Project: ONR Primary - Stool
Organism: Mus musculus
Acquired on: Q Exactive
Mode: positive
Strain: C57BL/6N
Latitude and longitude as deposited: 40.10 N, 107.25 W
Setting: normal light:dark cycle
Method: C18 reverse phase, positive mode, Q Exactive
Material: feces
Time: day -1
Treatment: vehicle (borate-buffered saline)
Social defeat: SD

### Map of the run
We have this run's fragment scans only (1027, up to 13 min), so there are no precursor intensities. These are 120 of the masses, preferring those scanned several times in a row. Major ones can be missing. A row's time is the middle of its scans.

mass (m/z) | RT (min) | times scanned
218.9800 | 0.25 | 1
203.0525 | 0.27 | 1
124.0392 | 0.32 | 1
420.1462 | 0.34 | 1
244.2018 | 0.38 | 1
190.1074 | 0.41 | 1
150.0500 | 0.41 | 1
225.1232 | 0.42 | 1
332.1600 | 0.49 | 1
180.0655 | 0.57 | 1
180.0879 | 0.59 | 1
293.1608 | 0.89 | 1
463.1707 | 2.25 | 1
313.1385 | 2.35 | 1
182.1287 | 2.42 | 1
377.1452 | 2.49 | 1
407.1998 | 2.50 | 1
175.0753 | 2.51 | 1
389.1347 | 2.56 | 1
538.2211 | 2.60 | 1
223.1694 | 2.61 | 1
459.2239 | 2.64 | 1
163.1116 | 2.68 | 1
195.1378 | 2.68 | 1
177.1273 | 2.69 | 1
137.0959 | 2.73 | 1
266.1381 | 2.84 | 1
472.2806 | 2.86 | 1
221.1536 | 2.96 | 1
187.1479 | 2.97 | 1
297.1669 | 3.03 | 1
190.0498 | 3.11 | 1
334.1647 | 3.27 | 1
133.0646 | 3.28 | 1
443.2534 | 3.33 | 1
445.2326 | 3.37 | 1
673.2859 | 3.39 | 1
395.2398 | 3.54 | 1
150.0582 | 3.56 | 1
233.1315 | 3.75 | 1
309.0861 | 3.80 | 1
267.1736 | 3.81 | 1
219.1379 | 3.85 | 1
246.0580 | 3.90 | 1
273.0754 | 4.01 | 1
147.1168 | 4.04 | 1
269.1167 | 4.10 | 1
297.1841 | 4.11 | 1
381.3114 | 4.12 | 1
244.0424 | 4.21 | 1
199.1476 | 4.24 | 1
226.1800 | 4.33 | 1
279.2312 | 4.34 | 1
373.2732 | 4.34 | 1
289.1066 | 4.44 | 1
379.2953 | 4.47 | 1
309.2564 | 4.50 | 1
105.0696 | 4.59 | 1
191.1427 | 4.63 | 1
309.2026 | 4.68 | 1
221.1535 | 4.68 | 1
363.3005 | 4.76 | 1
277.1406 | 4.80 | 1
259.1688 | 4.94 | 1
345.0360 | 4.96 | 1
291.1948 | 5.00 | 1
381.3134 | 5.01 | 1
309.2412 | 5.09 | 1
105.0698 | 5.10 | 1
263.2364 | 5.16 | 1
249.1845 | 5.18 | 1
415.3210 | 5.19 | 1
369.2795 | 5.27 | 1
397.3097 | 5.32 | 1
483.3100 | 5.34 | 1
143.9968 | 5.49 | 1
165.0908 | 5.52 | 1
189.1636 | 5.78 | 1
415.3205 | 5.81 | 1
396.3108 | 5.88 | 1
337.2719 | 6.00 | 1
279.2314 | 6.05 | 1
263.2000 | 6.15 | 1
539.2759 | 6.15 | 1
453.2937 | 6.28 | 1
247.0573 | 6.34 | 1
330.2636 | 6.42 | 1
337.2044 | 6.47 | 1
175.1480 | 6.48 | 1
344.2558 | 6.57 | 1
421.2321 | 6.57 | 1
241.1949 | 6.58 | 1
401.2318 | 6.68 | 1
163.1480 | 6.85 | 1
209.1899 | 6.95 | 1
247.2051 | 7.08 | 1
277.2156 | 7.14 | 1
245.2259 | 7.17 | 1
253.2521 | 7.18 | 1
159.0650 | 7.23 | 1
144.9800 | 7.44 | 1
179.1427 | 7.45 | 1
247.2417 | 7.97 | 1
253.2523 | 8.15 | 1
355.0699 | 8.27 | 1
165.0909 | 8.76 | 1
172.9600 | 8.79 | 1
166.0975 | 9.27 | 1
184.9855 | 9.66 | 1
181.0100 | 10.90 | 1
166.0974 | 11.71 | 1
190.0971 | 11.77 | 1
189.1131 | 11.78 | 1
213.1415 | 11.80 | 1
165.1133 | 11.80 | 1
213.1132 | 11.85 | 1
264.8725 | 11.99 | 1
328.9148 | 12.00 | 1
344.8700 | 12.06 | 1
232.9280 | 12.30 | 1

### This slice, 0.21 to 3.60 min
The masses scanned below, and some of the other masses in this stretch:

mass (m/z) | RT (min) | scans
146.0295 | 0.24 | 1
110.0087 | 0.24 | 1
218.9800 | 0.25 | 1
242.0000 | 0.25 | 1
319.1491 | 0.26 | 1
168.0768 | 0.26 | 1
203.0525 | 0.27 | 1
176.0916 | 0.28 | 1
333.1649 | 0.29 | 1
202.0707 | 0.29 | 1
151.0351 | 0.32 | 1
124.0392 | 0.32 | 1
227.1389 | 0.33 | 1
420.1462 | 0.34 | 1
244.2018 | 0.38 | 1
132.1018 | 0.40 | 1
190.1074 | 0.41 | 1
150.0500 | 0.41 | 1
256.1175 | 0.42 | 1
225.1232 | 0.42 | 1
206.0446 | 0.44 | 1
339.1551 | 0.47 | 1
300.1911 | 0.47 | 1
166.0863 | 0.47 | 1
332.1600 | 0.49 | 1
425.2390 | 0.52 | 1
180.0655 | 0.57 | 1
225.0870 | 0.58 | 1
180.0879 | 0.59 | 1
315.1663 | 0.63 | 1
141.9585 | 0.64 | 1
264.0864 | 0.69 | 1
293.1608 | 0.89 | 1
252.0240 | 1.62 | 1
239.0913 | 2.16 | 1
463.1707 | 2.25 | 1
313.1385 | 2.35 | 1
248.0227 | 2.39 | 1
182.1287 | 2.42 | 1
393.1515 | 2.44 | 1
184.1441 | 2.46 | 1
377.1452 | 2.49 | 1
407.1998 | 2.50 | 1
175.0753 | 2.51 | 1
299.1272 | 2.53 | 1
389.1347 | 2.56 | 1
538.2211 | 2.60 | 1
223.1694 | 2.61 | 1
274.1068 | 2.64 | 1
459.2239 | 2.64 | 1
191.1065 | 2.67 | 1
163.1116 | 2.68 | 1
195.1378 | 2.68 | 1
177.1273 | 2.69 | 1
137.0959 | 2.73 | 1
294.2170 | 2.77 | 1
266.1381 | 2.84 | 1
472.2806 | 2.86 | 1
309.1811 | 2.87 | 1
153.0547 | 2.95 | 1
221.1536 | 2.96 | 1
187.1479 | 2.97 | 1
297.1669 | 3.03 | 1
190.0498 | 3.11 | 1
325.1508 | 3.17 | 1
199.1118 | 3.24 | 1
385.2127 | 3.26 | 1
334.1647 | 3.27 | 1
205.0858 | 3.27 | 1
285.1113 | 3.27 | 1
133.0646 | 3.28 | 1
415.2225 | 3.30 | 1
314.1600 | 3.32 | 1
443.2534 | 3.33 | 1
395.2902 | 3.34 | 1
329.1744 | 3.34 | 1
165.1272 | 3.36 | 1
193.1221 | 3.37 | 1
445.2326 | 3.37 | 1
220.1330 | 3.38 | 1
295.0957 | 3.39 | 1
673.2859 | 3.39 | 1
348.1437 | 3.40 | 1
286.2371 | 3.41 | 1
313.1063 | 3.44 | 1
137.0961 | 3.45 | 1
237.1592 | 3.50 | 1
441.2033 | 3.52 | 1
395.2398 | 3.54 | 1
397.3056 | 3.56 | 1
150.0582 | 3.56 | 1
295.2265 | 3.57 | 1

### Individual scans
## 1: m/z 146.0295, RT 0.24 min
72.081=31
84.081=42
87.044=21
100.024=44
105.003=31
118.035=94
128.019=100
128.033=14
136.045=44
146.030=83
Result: Likely magnesium adduct ion: MgC3H8NO4+.

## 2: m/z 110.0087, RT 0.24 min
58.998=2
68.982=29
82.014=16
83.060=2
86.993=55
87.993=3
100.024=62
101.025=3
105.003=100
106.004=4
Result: Likely magnesium adduct ion: MgC3H4NO2+.

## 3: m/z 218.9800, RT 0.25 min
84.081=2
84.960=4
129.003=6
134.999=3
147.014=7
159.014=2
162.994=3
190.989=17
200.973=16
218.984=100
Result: Likely inorganic or metal-containing ion. This scan alone may not settle the call.

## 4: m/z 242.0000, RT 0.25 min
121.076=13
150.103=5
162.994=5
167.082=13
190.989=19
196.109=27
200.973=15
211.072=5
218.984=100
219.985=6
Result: Likely inorganic or metal-containing ion. This scan alone may not settle the call.

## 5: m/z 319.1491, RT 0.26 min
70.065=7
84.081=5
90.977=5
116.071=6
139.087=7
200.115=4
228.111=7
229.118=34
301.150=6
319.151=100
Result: Precursor loses C6H12O6 to 139.087, C8H13NO5 to 116.071. Fragments with one fitting formula: 139.087 C7H11N2O+, 116.071 C5H10NO2+, 84.081 C5H10N+, 70.065 C4H8N+. Commonly read as 70.065 (proline immonium), though other structures fit. Tentative formulas, best first: C13H23N2O7+, score 0.20. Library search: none.

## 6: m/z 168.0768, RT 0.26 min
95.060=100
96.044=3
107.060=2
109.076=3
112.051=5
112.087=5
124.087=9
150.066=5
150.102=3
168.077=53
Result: Likely Spinacine, O=C(O)C1Cc2[nH]cnc2CN1 (C7H9N3O2, [M+H]+). Likely class: Carboxylic acids and derivatives.
Ranked candidates for C7H9N3O2 [M+H]+:
  Spinacine, O=C(O)C1Cc2[nH]cnc2CN1 (0.84)
  none of these (0.16)
Assigned peaks:
  m/z 168.077 precursor
  m/z 150.066 C7H8N3O+ (loss of H2O)
  m/z 124.087 C6H10N3+ (loss of CO2)
  m/z 112.087 C5H10N3+ (loss of C2O2)
  m/z 112.051 C4H6N3O+ (loss of C3H4O)
  m/z 95.060 C5H7N2+ (loss of C2H3NO2)

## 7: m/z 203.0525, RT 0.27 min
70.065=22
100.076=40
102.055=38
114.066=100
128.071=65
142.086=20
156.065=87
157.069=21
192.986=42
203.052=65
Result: No confident formula. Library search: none.

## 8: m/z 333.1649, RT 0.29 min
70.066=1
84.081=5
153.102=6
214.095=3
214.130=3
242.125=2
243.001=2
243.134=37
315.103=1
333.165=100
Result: Ion C14H25N2O7+, likely [M+H]+ of C14H24N2O7; structure open. This scan alone may not settle the call.
Assigned peaks:
  m/z 333.165 precursor
  m/z 243.134 C11H19N2O4+ (loss of C3H6O3)
  m/z 153.102 C8H13N2O+
  m/z 84.081 C5H10N+

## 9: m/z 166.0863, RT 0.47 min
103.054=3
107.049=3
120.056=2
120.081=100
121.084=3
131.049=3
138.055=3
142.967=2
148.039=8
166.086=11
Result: Level 2: Phenylalanine | C9H11NO2 | [M+H]+ | O=C(O)C(N)Cc1ccccc1. (Carboxylic acids and derivatives).
Assigned peaks:
  m/z 166.086 precursor
  m/z 131.049 C9H7O+ (loss of H2O + NH3)
  m/z 120.081 C8H10N+ (loss of CH2O2)
  m/z 107.049 C7H7O+ (loss of C2H5NO)
  m/z 103.054 C8H7+ (loss of CH5NO2)

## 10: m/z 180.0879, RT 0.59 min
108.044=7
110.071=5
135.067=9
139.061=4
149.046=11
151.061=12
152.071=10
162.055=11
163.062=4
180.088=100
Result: Ion formula C7H10N5O+; adduct and structure open.
Assigned peaks:
  m/z 180.088 precursor
  m/z 163.062 C7H7N4O+ (loss of NH3)
  m/z 151.061 C6H7N4O+ (loss of CH3N)
  m/z 149.046 C6H5N4O+ (loss of CH5N)
  m/z 139.061 C5H7N4O+ (loss of C2H3N)
  m/z 135.067 C6H7N4+ (loss of CH3NO)
  m/z 110.071 C5H8N3+ (loss of C2H2N2O)

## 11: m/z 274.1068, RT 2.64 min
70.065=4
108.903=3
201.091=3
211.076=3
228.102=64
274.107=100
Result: Ion C15H16NO4+, likely [M+H]+ of C15H15NO4; structure open.
Assigned peaks:
  m/z 274.107 precursor
  m/z 228.102 C14H14NO2+ (loss of CH2O2)
  m/z 211.076 C14H11O2+ (loss of CH5NO2)
  m/z 201.091 C13H13O2+ (loss of C2H3NO2)
  m/z 70.065 C4H8N+

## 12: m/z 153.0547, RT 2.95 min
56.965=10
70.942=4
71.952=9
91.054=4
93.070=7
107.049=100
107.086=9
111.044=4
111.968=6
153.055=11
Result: Ion C8H9O3+, likely [M+H]+ of C8H8O3; structure open.
Ranked candidates for C8H8O3 [M+H]+:
  4-hydroxyphenylacetic acid, O=C(O)Cc1ccc(O)cc1 (0.38)
  none of these (0.62)
Assigned peaks:
  m/z 153.055 precursor
  m/z 107.049 C7H7O+ (loss of CH2O2)

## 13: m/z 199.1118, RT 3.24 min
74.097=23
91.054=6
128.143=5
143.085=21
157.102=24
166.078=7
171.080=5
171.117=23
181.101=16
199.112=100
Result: Ion formula C14H15O+; adduct and structure open.
Assigned peaks:
  m/z 199.112 precursor
  m/z 181.101 C14H13+ (loss of H2O)
  m/z 171.117 C13H15+ (loss of CO)
  m/z 171.080 C12H11O+ (loss of C2H4)
  m/z 166.078 C13H10+•
  m/z 157.102 C12H13+ (loss of C2H2O)
  m/z 143.085 C11H11+ (loss of C3H4O)
  m/z 91.054 C7H7+

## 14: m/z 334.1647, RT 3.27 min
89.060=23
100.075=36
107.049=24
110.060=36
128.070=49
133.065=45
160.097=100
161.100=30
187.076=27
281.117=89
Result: Ion formula C18H24NO5+; adduct and structure open.
Assigned peaks:
  m/z 281.117 C18H17O3+ (loss of 2 H2O + NH3)
  m/z 187.076 C12H11O2+
  m/z 160.097 C7H14NO3+
  m/z 133.065 C9H9O+
  m/z 107.049 C7H7O+

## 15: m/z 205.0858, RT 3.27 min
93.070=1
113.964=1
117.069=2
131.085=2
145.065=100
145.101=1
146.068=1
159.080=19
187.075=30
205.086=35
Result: Ion formula C12H13O3+; adduct and structure open.
Assigned peaks:
  m/z 205.086 precursor
  m/z 187.075 C12H11O2+ (loss of H2O)
  m/z 159.080 C11H11O+ (loss of CH2O2)
  m/z 145.065 C10H9O+ (loss of C2H4O2)

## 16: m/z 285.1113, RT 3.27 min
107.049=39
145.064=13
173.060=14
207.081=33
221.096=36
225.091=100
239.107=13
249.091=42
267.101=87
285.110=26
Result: Ion formula C17H17O4+; adduct and structure open.
Assigned peaks:
  m/z 285.110 precursor
  m/z 267.101 C17H15O3+ (loss of H2O)
  m/z 249.091 C17H13O2+ (loss of 2 H2O)
  m/z 239.107 C16H15O2+ (loss of CH2O2)
  m/z 225.091 C15H13O2+ (loss of C2H4O2)
  m/z 221.096 C16H13O+ (loss of CH2O2 + H2O)
  m/z 207.081 C15H11O+ (loss of C2H6O3)
  m/z 173.060 C11H9O2+
  m/z 145.064 C10H9O+
  m/z 107.049 C7H7O+

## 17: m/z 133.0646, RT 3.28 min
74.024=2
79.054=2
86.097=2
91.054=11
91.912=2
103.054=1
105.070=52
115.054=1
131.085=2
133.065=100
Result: Ion formula C9H9O+; adduct and structure open.
Assigned peaks:
  m/z 133.065 precursor
  m/z 105.070 C8H9+ (loss of CO)
  m/z 91.054 C7H7+ (loss of C2H2O)

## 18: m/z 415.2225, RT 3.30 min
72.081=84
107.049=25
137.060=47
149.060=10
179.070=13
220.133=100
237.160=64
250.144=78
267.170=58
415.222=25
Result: Ion C23H31N2O5+, likely [M+H]+ of C23H30N2O5; structure open. Likely class: Phenols.
Ranked candidates for C23H30N2O5 [M+H]+:
  COc1cc(CCC(=O)NCCCCNC(=O)CCc2ccc(O)cc2)ccc1O (in silico) (0.21)
  none of these (0.79)
Assigned peaks:
  m/z 415.222 precursor
  m/z 267.170 C14H23N2O3+
  m/z 250.144 C14H20NO3+
  m/z 237.160 C13H21N2O2+
  m/z 220.133 C13H18NO2+
  m/z 179.070 C10H11O3+
  m/z 149.060 C9H9O2+
  m/z 137.060 C8H9O2+
  m/z 107.049 C7H7O+
  m/z 72.081 C4H10N+

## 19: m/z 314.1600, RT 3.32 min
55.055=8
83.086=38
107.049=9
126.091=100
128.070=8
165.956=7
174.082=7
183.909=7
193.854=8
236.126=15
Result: Ion formula C15H24NO6+; adduct and structure open. Likely class: Carboxylic acids and derivatives.
Assigned peaks:
  m/z 128.070 C6H10NO2+
  m/z 126.091 C7H12NO+
  m/z 107.049 C7H7O+
  m/z 83.086 C6H11+
  m/z 55.055 C4H7+

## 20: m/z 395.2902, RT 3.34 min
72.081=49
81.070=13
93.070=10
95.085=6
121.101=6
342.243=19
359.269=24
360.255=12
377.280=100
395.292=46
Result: Ion C22H39N2O4+, likely [M+H]+ of C22H38N2O4; structure open.
Assigned peaks:
  m/z 395.292 precursor
  m/z 377.280 C22H37N2O3+ (loss of H2O)
  m/z 359.269 C22H35N2O2+ (loss of 2 H2O)
  m/z 342.243 C22H32NO2+ (loss of 2 H2O + NH3)
  m/z 121.101 C9H13+
  m/z 95.085 C7H11+
  m/z 93.070 C7H9+
  m/z 81.070 C6H9+
  m/z 72.081 C4H10N+

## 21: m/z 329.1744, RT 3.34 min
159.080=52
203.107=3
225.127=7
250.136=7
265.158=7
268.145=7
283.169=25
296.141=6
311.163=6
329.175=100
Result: Ion formula C20H25O4+; adduct and structure open.
Assigned peaks:
  m/z 329.175 precursor
  m/z 311.163 C20H23O3+ (loss of H2O)
  m/z 296.141 C19H20O3+•
  m/z 283.169 C19H23O2+ (loss of CH2O2)
  m/z 268.145 C18H20O2+•
  m/z 265.158 C19H21O+ (loss of CH2O2 + H2O)
  m/z 250.136 C18H18O+•
  m/z 225.127 C16H17O+
  m/z 203.107 C13H15O2+
  m/z 159.080 C11H11O+

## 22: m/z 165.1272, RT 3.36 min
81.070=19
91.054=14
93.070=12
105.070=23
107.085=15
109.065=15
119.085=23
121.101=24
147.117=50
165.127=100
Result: The ion is best explained as C11H17O+.
Assigned peaks:
  m/z 165.127 precursor
  m/z 147.117 C11H15+ (loss of H2O)
  m/z 121.101 C9H13+ (loss of C2H4O)
  m/z 119.085 C9H11+ (loss of C2H6O)
  m/z 109.065 C7H9O+ (loss of C4H8)
  m/z 107.085 C8H11+ (loss of C3H6O)
  m/z 105.070 C8H9+ (loss of C3H8O)
  m/z 93.070 C7H9+ (loss of C4H8O)
  m/z 91.054 C7H7+ (loss of C4H10O)
  m/z 81.070 C6H9+ (loss of C5H8O)

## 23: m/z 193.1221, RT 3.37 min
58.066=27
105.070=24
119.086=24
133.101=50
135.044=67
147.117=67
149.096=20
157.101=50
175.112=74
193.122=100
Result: Ion formula C12H17O2+; adduct and structure open.
Assigned peaks:
  m/z 193.122 precursor
  m/z 175.112 C12H15O+ (loss of H2O)
  m/z 157.101 C12H13+ (loss of 2 H2O)
  m/z 149.096 C10H13O+ (loss of C2H4O)
  m/z 147.117 C11H15+ (loss of CH2O2)
  m/z 135.044 C8H7O2+ (loss of C4H10)
  m/z 133.101 C10H13+ (loss of C2H4O2)
  m/z 119.086 C9H11+ (loss of C3H6O2)
  m/z 105.070 C8H9+ (loss of C4H8O2)

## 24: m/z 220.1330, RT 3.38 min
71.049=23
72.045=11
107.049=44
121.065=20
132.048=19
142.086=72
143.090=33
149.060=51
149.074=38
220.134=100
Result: Ion formula C13H18NO2+; adduct and structure open.
Assigned peaks:
  m/z 220.134 precursor
  m/z 149.060 C9H9O2+ (loss of C4H9N)
  m/z 142.086 C7H12NO2+ (loss of C6H6)
  m/z 121.065 C8H9O+ (loss of C5H9NO)
  m/z 107.049 C7H7O+
  m/z 72.045 C3H6NO+
  m/z 71.049 C4H7O+

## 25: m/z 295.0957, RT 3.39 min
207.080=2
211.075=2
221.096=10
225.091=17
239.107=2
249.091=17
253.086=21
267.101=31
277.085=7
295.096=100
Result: Ion formula C18H15O4+; adduct and structure open.
Assigned peaks:
  m/z 295.096 precursor
  m/z 277.085 C18H13O3+ (loss of H2O)
  m/z 267.101 C17H15O3+ (loss of CO)
  m/z 253.086 C16H13O3+ (loss of C2H2O)
  m/z 249.091 C17H13O2+ (loss of CH2O2)
  m/z 239.107 C16H15O2+ (loss of C2O2)
  m/z 225.091 C15H13O2+ (loss of C3H2O2)
  m/z 221.096 C16H13O+ (loss of C2H2O3)
  m/z 211.075 C14H11O2+ (loss of C4H4O2)
  m/z 207.080 C15H11O+ (loss of C3H4O3)

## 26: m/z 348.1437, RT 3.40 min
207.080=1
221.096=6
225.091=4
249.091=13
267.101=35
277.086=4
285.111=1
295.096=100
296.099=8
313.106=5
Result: Ion formula C18H22NO6+; adduct and structure open.
Assigned peaks:
  m/z 313.106 C18H17O5+ (loss of H2O + NH3)
  m/z 295.096 C18H15O4+ (loss of 2 H2O + NH3)
  m/z 277.086 C18H13O3+
  m/z 267.101 C17H15O3+
  m/z 249.091 C17H13O2+
  m/z 225.091 C15H13O2+
  m/z 221.096 C16H13O+

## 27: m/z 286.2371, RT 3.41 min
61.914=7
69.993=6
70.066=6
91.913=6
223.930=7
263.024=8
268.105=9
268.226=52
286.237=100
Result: Ion C16H32NO3+, likely [M+H]+ of C16H31NO3; structure open.
Ranked candidates for C16H31NO3 [M+H]+:
  CC1NC(CCCCCCCCCC(=O)O)CCC1O (in silico) (0.16)
  10-hydroxy-11-piperidin-1-ylundecanoic acid, O=C(O)CCCCCCCCC(O)CN1CCCCC1 (0.07)
  none of these (0.77)
Assigned peaks:
  m/z 286.237 precursor
  m/z 268.226 C16H30NO2+ (loss of H2O)
  m/z 70.066 C4H8N+
  m/z 69.993 C2NO2+

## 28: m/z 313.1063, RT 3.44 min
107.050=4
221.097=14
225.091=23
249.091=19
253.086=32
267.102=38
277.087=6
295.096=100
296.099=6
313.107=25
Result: Ion C18H17O5+, likely [M+H]+ of C18H16O5; structure open.
Assigned peaks:
  m/z 313.107 precursor
  m/z 295.096 C18H15O4+ (loss of H2O)
  m/z 277.087 C18H13O3+ (loss of 2 H2O)
  m/z 267.102 C17H15O3+ (loss of CH2O2)
  m/z 253.086 C16H13O3+ (loss of C2H4O2)
  m/z 249.091 C17H13O2+ (loss of CH2O2 + H2O)
  m/z 225.091 C15H13O2+ (loss of C3H4O3)
  m/z 221.097 C16H13O+ (loss of C2H4O4)

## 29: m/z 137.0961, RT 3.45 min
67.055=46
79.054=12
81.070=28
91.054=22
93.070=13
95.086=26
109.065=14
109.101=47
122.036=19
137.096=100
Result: Ion formula C9H13O+; adduct and structure open.
Assigned peaks:
  m/z 137.096 precursor
  m/z 109.101 C8H13+ (loss of CO)
  m/z 109.065 C7H9O+ (loss of C2H4)
  m/z 95.086 C7H11+ (loss of C2H2O)
  m/z 93.070 C7H9+ (loss of C2H4O)
  m/z 91.054 C7H7+ (loss of C2H6O)
  m/z 81.070 C6H9+ (loss of C3H4O)
  m/z 79.054 C6H7+ (loss of C3H6O)
  m/z 67.055 C5H7+ (loss of C4H6O)

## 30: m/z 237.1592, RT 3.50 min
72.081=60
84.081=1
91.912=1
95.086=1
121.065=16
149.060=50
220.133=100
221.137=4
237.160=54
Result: Ion C13H21N2O2+, likely [M+H]+ of C13H20N2O2; structure open. Likely class: Benzene and substituted derivatives.
Ranked candidates for C13H20N2O2 [M+H]+:
  N-(4-aminobutyl)-3-(2-hydroxyphenyl)propanamide, NCCCCNC(=O)CCc1ccccc1O (0.10)
  N-(4-aminobutyl)-3-(4-hydroxyphenyl)propanimidic acid, NCCCCNC(=O)CCc1ccc(O)cc1 (0.08)
  NCCCCNC(=O)CCc1cccc(O)c1 (in silico) (0.03)
  none of these (0.79)
Assigned peaks:
  m/z 237.160 precursor
  m/z 220.133 C13H18NO2+ (loss of NH3)
  m/z 149.060 C9H9O2+ (loss of C4H12N2)
  m/z 121.065 C8H9O+
  m/z 72.081 C4H10N+

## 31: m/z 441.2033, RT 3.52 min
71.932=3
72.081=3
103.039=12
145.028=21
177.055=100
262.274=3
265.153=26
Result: C24H28N2O6, seen as [M+H]+; assigned to Diferuloyl putrescine, COc1cc(C=CC(=O)NCCCCNC(=O)C=Cc2ccc(O)c(OC)c2)ccc1O. Likely class: Cinnamic acids and derivatives.
Ranked candidates for C24H28N2O6 [M+H]+:
  Diferuloyl putrescine, COc1cc(C=CC(=O)NCCCCNC(=O)C=Cc2ccc(O)c(OC)c2)ccc1O (0.93)
  none of these (0.07)
Assigned peaks:
  m/z 177.055 C10H9O3+ feruloyl acylium
  m/z 145.028 C9H5O2+
  m/z 103.039 C4H7O3+

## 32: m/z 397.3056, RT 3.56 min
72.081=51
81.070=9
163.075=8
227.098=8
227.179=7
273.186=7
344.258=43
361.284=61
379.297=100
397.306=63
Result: Ion C22H41N2O4+, likely [M+H]+ of C22H40N2O4; structure open.
Ranked candidates for C22H40N2O4 [M+H]+:
  CCCCCC(O)C=CC1C(O)CC(=O)C1CCCCC(=O)NCCCCN (in silico) (0.13)
  none of these (0.87)
Assigned peaks:
  m/z 397.306 precursor
  m/z 379.297 C22H39N2O3+ (loss of H2O)
  m/z 361.284 C22H37N2O2+ (loss of 2 H2O)
  m/z 344.258 C22H34NO2+ (loss of 2 H2O + NH3)
  m/z 163.075 C10H11O2+
  m/z 81.070 C6H9+
  m/z 72.081 C4H10N+

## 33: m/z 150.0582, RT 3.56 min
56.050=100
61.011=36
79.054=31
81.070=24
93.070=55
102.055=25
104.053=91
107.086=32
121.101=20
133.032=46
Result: C5H11NO2S, seen as [M+H]+; assigned to Methionine, CSCCC(N)C(=O)O.
Ranked candidates for C5H11NO2S [M+H]+:
  Methionine, CSCCC(N)C(=O)O (0.97)
  none of these (0.03)
Assigned peaks:
  m/z 133.032 C5H9O2S+ (loss of NH3)
  m/z 104.053 C4H10NS+ (loss of CH2O2)
  m/z 102.055 C4H8NO2+ (loss of CH4S)
  m/z 61.011 C2H5S+ (loss of C3H7NO2)
  m/z 56.050 C3H6N+ (loss of C2H6O2S)

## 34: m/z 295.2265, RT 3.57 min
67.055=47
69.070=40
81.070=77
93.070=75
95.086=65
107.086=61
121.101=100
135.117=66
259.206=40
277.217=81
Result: Ion formula C18H31O3+; adduct and structure open.
Assigned peaks:
  m/z 277.217 C18H29O2+ (loss of H2O)
  m/z 259.206 C18H27O+ (loss of 2 H2O)
  m/z 135.117 C10H15+
  m/z 121.101 C9H13+
  m/z 107.086 C8H11+
  m/z 95.086 C7H11+
  m/z 93.070 C7H9+
  m/z 81.070 C6H9+
  m/z 69.070 C5H9+
  m/z 67.055 C5H7+

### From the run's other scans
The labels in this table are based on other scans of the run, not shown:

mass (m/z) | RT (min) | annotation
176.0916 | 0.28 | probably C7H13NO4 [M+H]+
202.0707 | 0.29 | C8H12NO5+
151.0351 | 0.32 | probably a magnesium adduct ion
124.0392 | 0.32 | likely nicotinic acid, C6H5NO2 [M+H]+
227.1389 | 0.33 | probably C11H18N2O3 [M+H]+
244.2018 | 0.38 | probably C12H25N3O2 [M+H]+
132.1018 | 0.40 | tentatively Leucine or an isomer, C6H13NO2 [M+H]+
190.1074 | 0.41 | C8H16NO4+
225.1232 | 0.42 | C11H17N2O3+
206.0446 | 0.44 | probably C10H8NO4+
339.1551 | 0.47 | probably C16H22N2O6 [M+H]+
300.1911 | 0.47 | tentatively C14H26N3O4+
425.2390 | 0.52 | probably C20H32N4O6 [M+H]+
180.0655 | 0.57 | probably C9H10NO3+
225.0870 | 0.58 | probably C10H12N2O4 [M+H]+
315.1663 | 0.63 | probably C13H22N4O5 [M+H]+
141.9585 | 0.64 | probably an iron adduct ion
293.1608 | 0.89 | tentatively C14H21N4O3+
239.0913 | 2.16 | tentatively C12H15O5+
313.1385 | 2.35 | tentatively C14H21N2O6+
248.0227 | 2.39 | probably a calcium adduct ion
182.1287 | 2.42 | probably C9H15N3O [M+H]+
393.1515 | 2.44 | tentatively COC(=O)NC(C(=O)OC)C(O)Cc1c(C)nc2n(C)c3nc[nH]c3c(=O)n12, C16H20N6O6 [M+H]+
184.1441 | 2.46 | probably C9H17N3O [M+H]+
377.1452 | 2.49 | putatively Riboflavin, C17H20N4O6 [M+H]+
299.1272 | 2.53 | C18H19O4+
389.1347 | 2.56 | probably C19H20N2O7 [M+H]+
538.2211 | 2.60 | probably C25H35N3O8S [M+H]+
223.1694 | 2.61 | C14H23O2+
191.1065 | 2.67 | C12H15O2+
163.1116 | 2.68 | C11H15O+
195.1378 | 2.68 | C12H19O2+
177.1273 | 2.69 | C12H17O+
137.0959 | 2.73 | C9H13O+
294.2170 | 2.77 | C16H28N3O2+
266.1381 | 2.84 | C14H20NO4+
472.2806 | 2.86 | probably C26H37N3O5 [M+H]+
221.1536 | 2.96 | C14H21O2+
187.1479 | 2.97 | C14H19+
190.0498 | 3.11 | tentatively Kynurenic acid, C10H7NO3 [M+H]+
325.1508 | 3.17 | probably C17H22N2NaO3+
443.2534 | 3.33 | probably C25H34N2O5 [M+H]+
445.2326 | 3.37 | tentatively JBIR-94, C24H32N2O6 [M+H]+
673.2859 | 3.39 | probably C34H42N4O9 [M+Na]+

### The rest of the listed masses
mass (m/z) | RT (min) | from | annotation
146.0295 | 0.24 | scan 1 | probably a magnesium adduct ion
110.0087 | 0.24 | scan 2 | probably a magnesium adduct ion
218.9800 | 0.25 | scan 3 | probably an inorganic or metal-containing ion
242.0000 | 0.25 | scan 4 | probably an inorganic or metal-containing ion
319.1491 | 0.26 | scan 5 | unknown
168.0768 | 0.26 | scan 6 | likely Spinacine, C7H9N3O2 [M+H]+
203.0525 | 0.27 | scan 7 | unknown
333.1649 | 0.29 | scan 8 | probably C14H24N2O7 [M+H]+
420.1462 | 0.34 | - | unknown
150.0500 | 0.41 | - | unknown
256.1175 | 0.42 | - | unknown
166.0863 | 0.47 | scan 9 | putatively Phenylalanine, C9H11NO2 [M+H]+
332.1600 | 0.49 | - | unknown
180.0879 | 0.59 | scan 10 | C7H10N5O+
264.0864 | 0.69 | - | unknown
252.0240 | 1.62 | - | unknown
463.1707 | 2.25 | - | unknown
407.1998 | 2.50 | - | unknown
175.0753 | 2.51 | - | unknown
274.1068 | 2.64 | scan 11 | probably C15H15NO4 [M+H]+
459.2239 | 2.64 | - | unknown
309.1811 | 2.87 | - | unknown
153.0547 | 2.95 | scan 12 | probably C8H8O3 [M+H]+
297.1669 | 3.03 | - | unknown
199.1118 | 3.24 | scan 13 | C14H15O+
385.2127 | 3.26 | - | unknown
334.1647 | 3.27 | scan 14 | C18H24NO5+
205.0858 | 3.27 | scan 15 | C12H13O3+
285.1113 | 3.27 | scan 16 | C17H17O4+
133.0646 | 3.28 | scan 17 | C9H9O+
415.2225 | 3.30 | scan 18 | probably C23H30N2O5 [M+H]+
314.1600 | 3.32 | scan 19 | C15H24NO6+
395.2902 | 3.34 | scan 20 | probably C22H38N2O4 [M+H]+
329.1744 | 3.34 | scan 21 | C20H25O4+
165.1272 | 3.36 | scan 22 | C11H17O+
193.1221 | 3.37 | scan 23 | C12H17O2+
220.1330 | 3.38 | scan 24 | C13H18NO2+
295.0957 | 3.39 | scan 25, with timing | probably [M+H-H2O]+ of the molecule that gives 313.1063 (C18H16O5)
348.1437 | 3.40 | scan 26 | C18H22NO6+
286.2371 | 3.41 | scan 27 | probably C16H31NO3 [M+H]+
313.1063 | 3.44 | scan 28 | probably C18H16O5 [M+H]+
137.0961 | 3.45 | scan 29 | C9H13O+
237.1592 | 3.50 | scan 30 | probably C13H20N2O2 [M+H]+
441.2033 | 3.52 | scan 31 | Diferuloyl putrescine, C24H28N2O6 [M+H]+
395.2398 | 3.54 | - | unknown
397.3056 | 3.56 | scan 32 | probably C22H40N2O4 [M+H]+
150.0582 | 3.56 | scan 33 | Methionine, C5H11NO2S [M+H]+
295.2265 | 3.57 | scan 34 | C18H31O3+

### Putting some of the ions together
- At 3.44 min, 2 masses probably come from one molecule, C18H16O5: 313.1063 [M+H]+ and 295.0957 [M+H-H2O]+.